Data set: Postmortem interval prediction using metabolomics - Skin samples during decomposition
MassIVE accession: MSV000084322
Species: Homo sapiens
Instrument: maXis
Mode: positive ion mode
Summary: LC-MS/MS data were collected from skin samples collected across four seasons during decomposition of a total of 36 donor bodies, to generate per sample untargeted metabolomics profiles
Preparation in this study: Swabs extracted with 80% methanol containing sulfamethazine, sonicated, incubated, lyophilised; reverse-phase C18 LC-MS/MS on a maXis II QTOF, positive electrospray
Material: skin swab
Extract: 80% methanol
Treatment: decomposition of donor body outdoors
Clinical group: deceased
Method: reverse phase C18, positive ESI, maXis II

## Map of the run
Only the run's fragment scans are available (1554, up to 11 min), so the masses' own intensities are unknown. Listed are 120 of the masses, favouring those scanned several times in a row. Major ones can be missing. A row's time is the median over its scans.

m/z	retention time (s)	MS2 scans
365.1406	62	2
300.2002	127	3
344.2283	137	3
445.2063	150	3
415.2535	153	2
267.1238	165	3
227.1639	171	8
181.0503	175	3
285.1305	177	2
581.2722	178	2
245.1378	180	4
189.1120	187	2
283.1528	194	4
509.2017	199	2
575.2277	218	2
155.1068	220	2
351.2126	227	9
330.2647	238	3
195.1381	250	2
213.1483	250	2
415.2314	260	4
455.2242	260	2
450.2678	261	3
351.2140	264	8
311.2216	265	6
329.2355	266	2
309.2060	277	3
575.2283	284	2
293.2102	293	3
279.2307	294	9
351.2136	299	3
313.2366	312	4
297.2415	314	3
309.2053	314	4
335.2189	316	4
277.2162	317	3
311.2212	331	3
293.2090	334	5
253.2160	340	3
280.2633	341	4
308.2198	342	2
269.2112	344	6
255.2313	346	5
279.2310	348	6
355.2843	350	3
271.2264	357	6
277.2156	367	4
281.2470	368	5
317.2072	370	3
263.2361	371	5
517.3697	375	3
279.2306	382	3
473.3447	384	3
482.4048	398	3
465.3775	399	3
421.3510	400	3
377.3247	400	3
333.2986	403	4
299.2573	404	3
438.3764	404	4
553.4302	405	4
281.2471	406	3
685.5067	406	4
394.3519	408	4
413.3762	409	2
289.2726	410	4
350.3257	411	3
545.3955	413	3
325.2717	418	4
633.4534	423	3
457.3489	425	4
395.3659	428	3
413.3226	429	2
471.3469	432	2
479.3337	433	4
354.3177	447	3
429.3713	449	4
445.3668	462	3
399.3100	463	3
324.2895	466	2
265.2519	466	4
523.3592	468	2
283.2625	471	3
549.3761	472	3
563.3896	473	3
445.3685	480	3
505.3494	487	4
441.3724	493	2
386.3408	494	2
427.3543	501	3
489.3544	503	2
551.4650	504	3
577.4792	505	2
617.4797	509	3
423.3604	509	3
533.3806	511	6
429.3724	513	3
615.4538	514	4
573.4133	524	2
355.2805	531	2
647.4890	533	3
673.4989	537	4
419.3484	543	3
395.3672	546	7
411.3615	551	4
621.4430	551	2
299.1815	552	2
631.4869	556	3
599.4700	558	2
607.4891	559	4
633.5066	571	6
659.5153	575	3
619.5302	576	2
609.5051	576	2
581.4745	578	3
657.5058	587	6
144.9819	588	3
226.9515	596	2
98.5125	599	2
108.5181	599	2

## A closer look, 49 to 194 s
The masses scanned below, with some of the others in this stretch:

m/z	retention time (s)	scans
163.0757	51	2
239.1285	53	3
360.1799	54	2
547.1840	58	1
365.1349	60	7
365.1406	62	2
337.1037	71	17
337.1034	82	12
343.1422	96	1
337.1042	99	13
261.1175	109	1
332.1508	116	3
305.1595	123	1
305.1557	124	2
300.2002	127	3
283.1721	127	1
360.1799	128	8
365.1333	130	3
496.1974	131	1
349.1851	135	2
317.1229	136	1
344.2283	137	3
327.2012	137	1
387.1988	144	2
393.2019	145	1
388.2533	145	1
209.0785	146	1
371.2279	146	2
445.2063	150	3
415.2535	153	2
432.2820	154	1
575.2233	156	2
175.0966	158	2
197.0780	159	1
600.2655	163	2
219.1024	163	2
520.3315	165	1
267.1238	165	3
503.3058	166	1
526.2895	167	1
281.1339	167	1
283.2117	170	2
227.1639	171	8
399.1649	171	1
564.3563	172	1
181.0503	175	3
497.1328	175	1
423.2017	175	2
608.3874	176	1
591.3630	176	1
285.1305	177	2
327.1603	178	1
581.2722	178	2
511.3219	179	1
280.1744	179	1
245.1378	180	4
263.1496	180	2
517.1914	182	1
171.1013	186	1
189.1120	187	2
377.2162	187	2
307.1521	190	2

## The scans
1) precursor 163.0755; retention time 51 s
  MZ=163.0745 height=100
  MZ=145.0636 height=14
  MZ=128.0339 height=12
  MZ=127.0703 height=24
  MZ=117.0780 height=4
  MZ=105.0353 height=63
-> Tentative composition C10H11O2+. May be an in-source fragment.
Fragment ions:
  m/z 105.0353 C7H5O+ (loss of C3H6O)
  m/z 145.0636 C10H9O+ (loss of H2O)
  m/z 163.0745 precursor

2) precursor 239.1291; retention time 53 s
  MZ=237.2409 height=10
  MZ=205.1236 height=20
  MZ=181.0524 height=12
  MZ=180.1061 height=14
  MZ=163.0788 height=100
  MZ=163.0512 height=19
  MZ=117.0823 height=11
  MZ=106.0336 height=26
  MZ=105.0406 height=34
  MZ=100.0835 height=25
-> Ion formula C13H19O4+; adduct and structure open. A better scan would help confirm this. Some main peaks are unassigned, so the spectrum may be mixed.

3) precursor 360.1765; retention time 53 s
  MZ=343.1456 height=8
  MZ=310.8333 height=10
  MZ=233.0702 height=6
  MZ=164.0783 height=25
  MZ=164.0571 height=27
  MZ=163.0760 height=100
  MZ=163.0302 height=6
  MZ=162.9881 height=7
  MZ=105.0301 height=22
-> Ion formula C20H26NO5+; adduct and structure open. A better scan would help confirm this.
Fragment ions:
  m/z 163.0760 C10H11O2+ (loss of C10H15NO3)
  m/z 164.0571 C5H10NO5+ (loss of C15H16)

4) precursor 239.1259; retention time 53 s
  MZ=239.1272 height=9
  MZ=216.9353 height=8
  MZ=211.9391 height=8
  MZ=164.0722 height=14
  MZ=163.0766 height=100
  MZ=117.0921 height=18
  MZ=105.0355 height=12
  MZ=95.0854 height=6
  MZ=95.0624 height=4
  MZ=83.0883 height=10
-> Likely formula C13H18O4 ([M+H]+, ion C13H19O4+). A better scan would help confirm this.
Fragment ions:
  m/z 95.0854 C7H11+ (loss of C6H8O4)
  m/z 117.0921 C6H13O2+ (loss of C7H6O2)
  m/z 163.0766 C10H11O2+ (loss of C3H8O2)
  m/z 239.1272 precursor

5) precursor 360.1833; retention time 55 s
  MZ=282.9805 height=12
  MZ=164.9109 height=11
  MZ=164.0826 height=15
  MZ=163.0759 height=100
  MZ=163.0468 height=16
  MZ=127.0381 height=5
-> [M+NH4]+ of C20H22O5; a weak lead is Di(propylene glycol) dibenzoate, CC(COCC(C)OC(=O)c1ccccc1)OC(=O)c1ccccc1 or something close to it. A better scan would help confirm this.
Fragment ions:
  m/z 127.0381 C6H7O3+
  m/z 163.0759 C10H11O2+ (loss of C10H15NO3)
Ranked candidates for C20H22O5 [M+NH4]+:
  Di(propylene glycol) dibenzoate, CC(COCC(C)OC(=O)c1ccccc1)OC(=O)c1ccccc1: 0.26
  2-(2-benzoyloxypropoxy)propyl benzoate, CC(COC(=O)c1ccccc1)OCC(C)OC(=O)c1ccccc1: 0.09
  2-(1-benzoyloxypropan-2-yloxy)propyl benzoate, CC(COC(=O)c1ccccc1)OC(C)COC(=O)c1ccccc1: 0.08
  3-(3-benzoyloxypropoxy)propyl benzoate, O=C(OCCCOCCCOC(=O)c1ccccc1)c1ccccc1: 0.06
  something else: 0.51

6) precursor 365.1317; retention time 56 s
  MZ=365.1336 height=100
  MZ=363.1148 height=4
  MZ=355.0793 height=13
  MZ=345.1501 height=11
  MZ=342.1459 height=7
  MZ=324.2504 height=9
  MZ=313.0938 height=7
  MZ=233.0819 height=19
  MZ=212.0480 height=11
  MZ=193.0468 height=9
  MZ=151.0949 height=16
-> [M+Na]+ of C20H22O5; a weak lead is Di(propylene glycol) dibenzoate, CC(COCC(C)OC(=O)c1ccccc1)OC(=O)c1ccccc1 or something close to it. Another ion of the same compound would help confirm this.
Fragment ions:
  m/z 151.0949 C6H15O4+
  m/z 193.0468 C8H10NaO4+ (loss of C12H12O)
  m/z 233.0819 C13H13O4+ (loss of C7H9NaO)
  m/z 365.1336 precursor

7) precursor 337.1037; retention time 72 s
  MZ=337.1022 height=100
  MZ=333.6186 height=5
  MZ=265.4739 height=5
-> Tentative composition C18H18NaO5+. A better scan would help confirm this.

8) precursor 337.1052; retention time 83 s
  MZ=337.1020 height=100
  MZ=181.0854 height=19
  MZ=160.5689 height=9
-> Likely Diethylene glycol dibenzoate, O=C(OCCOCCOC(=O)c1ccccc1)c1ccccc1 (C18H18O5, [M+Na]+). Class: Benzene and substituted derivatives. Another ion of the same compound would help confirm this.

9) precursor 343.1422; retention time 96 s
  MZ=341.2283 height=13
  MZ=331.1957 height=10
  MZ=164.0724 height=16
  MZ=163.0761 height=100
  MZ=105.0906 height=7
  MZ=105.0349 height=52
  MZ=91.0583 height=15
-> Tentative composition C16H23O8+.
Fragment ions:
  m/z 105.0349 C7H5O+
  m/z 105.0906 C5H13O2+
  m/z 163.0761 C10H11O2+ (loss of C6H12O6)
Ranked candidates for C16H22O8 [M+H]+:
  O=C(OCCCOC1OC(CO)C(O)C(O)C1O)c1ccccc1 (in silico): 0.10
  something else: 0.90

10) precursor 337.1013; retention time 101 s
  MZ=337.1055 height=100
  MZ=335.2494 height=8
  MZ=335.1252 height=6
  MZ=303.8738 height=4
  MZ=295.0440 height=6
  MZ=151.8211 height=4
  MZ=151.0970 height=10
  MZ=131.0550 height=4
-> Tentative composition C18H18NaO5+. Another ion of the same compound would help confirm this.

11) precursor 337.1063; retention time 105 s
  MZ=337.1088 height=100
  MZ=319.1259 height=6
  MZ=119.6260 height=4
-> Tentative composition C20H17O5+. A better scan would help confirm this.

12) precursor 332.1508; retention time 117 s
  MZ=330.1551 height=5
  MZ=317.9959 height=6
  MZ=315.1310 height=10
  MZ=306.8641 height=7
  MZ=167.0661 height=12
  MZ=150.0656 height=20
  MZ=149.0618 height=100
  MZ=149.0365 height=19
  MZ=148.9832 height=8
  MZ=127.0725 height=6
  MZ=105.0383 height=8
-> Tentative composition C18H22NO5+. A better scan would help confirm this. Some main peaks are unassigned, so the spectrum may be mixed.

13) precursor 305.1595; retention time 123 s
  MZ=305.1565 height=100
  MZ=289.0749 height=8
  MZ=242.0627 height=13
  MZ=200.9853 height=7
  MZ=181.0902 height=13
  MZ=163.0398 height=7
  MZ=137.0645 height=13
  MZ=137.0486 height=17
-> Tentative composition C12H26NaO7+. Another ion of the same compound would help confirm this.

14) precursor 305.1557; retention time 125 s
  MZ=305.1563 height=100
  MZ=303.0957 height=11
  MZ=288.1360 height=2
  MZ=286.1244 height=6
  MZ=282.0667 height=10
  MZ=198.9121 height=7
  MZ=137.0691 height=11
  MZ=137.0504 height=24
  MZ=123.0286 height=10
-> Tentative composition C12H26NaO7+. Another ion of the same compound would help confirm this.

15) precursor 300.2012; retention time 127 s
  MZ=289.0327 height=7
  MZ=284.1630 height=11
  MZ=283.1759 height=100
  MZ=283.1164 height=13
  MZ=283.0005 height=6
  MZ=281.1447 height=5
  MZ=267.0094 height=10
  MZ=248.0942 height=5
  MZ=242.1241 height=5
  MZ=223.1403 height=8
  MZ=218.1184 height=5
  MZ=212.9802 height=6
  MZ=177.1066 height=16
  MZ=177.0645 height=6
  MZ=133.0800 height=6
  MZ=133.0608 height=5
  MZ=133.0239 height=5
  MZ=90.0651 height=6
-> Likely Hexaethylene glycol, OCCOCCOCCOCCOCCOCCO (C12H26O7, [M+NH4]+). A better scan would help confirm this.
Fragment ions:
  m/z 242.1241 C8H20NO7+ (loss of C4H10)
  m/z 283.1759 C12H27O7+ (loss of NH3)
Ranked candidates for C12H26O7 [M+NH4]+:
  Hexaethylene glycol, OCCOCCOCCOCCOCCOCCO: 0.78
  something else: 0.22

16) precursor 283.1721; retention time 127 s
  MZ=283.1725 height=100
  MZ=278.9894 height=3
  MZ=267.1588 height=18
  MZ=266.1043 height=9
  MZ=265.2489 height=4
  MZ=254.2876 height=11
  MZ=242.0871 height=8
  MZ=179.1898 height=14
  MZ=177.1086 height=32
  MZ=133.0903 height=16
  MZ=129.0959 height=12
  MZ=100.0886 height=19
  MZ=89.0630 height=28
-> Comes out with scan 15, and the two masses fit one molecule, C12H26O7, as [M+NH4]+ there and [M+H]+ here. That would make the ion C12H27O7+.

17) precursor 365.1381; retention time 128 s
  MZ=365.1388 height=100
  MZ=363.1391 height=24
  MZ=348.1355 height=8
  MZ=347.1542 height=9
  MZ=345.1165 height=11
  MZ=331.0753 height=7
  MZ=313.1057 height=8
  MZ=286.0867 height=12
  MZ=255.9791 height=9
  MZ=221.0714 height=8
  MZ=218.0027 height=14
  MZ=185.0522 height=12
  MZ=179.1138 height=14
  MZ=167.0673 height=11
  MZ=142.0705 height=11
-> Tentative composition C20H22NaO5+. Another ion of the same compound would help confirm this.

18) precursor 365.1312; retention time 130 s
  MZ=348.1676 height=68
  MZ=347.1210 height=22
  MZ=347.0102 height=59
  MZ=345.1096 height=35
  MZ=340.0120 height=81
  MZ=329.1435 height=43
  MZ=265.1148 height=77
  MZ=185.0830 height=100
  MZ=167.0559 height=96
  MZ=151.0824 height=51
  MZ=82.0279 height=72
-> Tentative composition C20H22NaO5+. Another ion of the same compound would help confirm this.

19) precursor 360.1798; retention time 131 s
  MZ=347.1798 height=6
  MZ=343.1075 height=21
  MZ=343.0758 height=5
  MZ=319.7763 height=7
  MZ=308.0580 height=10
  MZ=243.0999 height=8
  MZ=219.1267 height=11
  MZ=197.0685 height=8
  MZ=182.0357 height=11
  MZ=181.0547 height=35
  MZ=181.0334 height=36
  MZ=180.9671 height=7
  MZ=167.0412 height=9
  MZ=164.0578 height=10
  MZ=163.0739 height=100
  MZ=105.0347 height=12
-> Tentatively Di(propylene glycol) dibenzoate, CC(COCC(C)OC(=O)c1ccccc1)OC(=O)c1ccccc1 (C20H22O5, [M+NH4]+). A better scan would help confirm this.
Fragment ions:
  m/z 105.0347 C7H5O+
  m/z 163.0739 C10H11O2+ (loss of C10H15NO3)
  m/z 243.0999 C15H15O3+ (loss of C5H11NO2)
Ranked candidates for C20H22O5 [M+NH4]+:
  Di(propylene glycol) dibenzoate, CC(COCC(C)OC(=O)c1ccccc1)OC(=O)c1ccccc1: 0.56
  3-(3-benzoyloxypropoxy)propyl benzoate, O=C(OCCCOCCCOC(=O)c1ccccc1)c1ccccc1: 0.09
  2-(2-benzoyloxypropoxy)propyl benzoate, CC(COC(=O)c1ccccc1)OCC(C)OC(=O)c1ccccc1: 0.09
  something else: 0.26

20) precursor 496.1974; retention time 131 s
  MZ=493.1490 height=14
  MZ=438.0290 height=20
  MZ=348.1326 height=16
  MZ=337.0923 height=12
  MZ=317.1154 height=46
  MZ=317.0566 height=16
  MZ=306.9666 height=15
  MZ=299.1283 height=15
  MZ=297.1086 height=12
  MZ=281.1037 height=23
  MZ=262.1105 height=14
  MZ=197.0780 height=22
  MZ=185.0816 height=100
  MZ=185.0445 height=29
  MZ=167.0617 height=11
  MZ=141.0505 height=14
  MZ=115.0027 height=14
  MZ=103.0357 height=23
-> Likely formula C20H30O13 ([M+NH4]+, ion C20H34NO13+). A better scan would help confirm this.
Fragment ions:
  m/z 115.0027 C4H3O4+
  m/z 185.0445 C8H9O5+
  m/z 185.0816 C9H13O4+
  m/z 262.1105 C14H16NO4+
  m/z 299.1283 C18H19O4+
  m/z 348.1326 C14H22NO9+ (loss of C6H12O4)

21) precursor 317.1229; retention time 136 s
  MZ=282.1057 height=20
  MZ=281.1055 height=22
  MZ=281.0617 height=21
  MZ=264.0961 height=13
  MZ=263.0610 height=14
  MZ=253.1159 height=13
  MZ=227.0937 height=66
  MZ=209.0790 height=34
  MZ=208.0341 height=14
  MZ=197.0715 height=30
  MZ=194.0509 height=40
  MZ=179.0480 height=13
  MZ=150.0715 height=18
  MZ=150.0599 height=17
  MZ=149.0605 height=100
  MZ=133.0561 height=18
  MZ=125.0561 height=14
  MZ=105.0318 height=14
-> Ion formula C14H21O8+; adduct and structure open. A better scan would help confirm this. Some main peaks are unassigned, so the spectrum may be mixed.

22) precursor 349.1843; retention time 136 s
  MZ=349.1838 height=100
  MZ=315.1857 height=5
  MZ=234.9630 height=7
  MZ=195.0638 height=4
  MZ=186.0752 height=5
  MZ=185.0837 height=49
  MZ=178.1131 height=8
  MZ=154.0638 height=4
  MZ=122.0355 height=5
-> Tentative composition C14H30NaO8+. Another ion of the same compound would help confirm this.

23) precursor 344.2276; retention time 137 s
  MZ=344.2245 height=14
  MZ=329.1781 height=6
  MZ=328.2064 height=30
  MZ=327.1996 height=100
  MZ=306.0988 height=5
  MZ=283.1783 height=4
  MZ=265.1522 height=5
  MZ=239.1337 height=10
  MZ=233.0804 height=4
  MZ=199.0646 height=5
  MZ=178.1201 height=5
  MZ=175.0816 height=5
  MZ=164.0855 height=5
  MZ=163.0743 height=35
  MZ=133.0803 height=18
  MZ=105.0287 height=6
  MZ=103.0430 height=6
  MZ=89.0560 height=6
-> [M+NH4]+ of C14H30O8: heptaethylene glycol, OCCOCCOCCOCCOCCOCCOCCO. Class: Organooxygen compounds. A better scan would help confirm this.
Fragment ions:
  m/z 163.0743 C10H11O2+
  m/z 283.1783 C12H27O7+ (*OCCOCCOCCOCCOCCOCCO)
  m/z 327.1996 C14H31O8+ (loss of NH3)
  m/z 344.2245 precursor
Ranked candidates for C14H30O8 [M+NH4]+:
  heptaethylene glycol, OCCOCCOCCOCCOCCOCCOCCO: 0.91
  something else: 0.09

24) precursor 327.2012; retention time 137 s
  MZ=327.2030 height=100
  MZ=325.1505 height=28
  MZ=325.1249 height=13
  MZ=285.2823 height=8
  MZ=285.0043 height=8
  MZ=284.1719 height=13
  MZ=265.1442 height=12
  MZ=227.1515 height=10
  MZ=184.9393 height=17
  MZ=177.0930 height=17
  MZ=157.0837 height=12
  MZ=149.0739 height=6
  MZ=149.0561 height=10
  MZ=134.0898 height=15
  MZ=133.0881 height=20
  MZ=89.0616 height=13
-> Appears at about the same time as scan 23, and together they fit one molecule, C14H30O8, as [M+NH4]+ there and [M+H]+ here. That would make the ion C14H31O8+.

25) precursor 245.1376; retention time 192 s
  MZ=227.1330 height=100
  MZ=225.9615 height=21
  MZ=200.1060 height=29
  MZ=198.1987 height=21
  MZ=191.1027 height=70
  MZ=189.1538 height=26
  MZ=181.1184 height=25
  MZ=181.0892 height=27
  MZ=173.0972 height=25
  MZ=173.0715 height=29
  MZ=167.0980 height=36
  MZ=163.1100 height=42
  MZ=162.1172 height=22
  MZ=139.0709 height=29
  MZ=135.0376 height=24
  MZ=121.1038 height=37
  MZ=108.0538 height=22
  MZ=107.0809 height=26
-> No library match. No formula scored well.

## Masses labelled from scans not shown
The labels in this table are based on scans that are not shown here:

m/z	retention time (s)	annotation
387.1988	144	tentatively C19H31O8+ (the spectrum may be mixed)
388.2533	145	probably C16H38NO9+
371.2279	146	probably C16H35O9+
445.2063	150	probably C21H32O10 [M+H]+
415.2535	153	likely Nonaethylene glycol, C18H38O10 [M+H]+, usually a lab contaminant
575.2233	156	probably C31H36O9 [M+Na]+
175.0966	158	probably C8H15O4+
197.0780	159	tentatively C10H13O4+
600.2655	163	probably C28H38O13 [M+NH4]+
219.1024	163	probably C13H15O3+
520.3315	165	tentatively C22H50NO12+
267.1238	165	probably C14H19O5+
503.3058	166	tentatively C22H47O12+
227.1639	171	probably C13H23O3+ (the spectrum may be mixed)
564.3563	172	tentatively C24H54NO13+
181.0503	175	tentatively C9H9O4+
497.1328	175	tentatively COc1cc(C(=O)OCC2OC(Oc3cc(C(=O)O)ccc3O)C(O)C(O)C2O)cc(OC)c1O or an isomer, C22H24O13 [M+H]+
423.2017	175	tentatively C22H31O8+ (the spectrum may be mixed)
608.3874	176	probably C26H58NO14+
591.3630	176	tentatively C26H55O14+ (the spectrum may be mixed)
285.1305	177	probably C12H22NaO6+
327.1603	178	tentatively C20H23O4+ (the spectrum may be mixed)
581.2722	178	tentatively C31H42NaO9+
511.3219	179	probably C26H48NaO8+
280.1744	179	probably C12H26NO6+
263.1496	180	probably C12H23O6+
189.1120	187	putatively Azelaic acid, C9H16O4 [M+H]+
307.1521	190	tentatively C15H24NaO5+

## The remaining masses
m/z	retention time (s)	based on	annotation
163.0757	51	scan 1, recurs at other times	tentatively C10H11O2+ (perhaps background, or a peak's tail)
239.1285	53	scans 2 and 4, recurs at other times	probably C13H18O4 [M+H]+ (perhaps background, or a peak's tail)
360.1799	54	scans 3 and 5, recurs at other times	tentatively Di(propylene glycol) dibenzoate or an isomer, C20H22O5 [M+NH4]+, usually a lab contaminant (perhaps background, or a peak's tail)
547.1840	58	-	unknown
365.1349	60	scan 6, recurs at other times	tentatively Di(propylene glycol) dibenzoate or an isomer, C20H22O5 [M+Na]+, usually a lab contaminant (perhaps background, or a peak's tail)
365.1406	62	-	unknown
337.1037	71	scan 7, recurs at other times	tentatively C18H18NaO5+ (perhaps background, or a peak's tail)
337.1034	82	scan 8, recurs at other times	likely Diethylene glycol dibenzoate, C18H18O5 [M+Na]+, usually a lab contaminant (perhaps background, or a peak's tail)
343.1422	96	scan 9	tentatively C16H23O8+
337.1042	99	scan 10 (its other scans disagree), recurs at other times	tentatively C18H18NaO5+ (perhaps background, or a peak's tail)
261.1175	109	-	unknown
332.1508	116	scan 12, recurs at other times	tentatively C18H22NO5+ (the spectrum may be mixed) (perhaps background, or a peak's tail)
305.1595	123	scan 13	tentatively C12H26NaO7+
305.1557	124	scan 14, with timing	probably [M+Na]+ of the molecule that gives 300.2002 (likely Hexaethylene glycol), usually a lab contaminant
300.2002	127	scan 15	likely Hexaethylene glycol, C12H26O7 [M+NH4]+, usually a lab contaminant
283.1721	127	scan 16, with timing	probably [M+H]+ of the molecule that gives 300.2002 (likely Hexaethylene glycol), usually a lab contaminant
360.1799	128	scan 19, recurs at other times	tentatively Di(propylene glycol) dibenzoate, C20H22O5 [M+NH4]+, usually a lab contaminant (perhaps background, or a peak's tail)
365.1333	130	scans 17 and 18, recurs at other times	tentatively C20H22NaO5+ (perhaps background, or a peak's tail)
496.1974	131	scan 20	probably C20H30O13 [M+NH4]+
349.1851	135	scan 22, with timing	probably [M+Na]+ of the molecule that gives 344.2283 (likely heptaethylene glycol), usually a lab contaminant
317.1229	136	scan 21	probably C14H21O8+ (the spectrum may be mixed)
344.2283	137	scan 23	likely heptaethylene glycol, C14H30O8 [M+NH4]+, usually a lab contaminant
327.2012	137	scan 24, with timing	probably [M+H]+ of the molecule that gives 344.2283 (likely heptaethylene glycol), usually a lab contaminant
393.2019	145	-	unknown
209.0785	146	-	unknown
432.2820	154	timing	probably [M+NH4]+ of the molecule that gives 415.2535 (likely Nonaethylene glycol), usually a lab contaminant
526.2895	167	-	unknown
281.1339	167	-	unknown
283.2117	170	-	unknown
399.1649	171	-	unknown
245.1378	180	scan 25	unknown
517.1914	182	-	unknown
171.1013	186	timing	probably [M+H-H2O]+ of the molecule that gives 189.1120 (putatively Azelaic acid)
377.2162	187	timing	probably [2M+H]+ of the molecule that gives 189.1120 (putatively Azelaic acid)

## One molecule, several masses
- At 127 s, 3 masses probably come from one molecule, likely Hexaethylene glycol (C12H26O7), usually a lab contaminant: 300.2002 [M+NH4]+, 283.1721 [M+H]+ and 305.1557 [M+Na]+.
- At 137 s, 3 masses probably come from one molecule, likely heptaethylene glycol (C14H30O8), usually a lab contaminant: 344.2283 [M+NH4]+, 327.2012 [M+H]+ and 349.1851 [M+Na]+.
- At 153 s, 2 masses probably come from one molecule, likely Nonaethylene glycol (C18H38O10), usually a lab contaminant: 415.2535 [M+H]+ and 432.2820 [M+NH4]+.
- At 187 s, 3 masses probably come from one molecule, putatively Azelaic acid (C9H16O4): 189.1120 [M+H]+, 171.1013 [M+H-H2O]+ and 377.2162 [2M+H]+.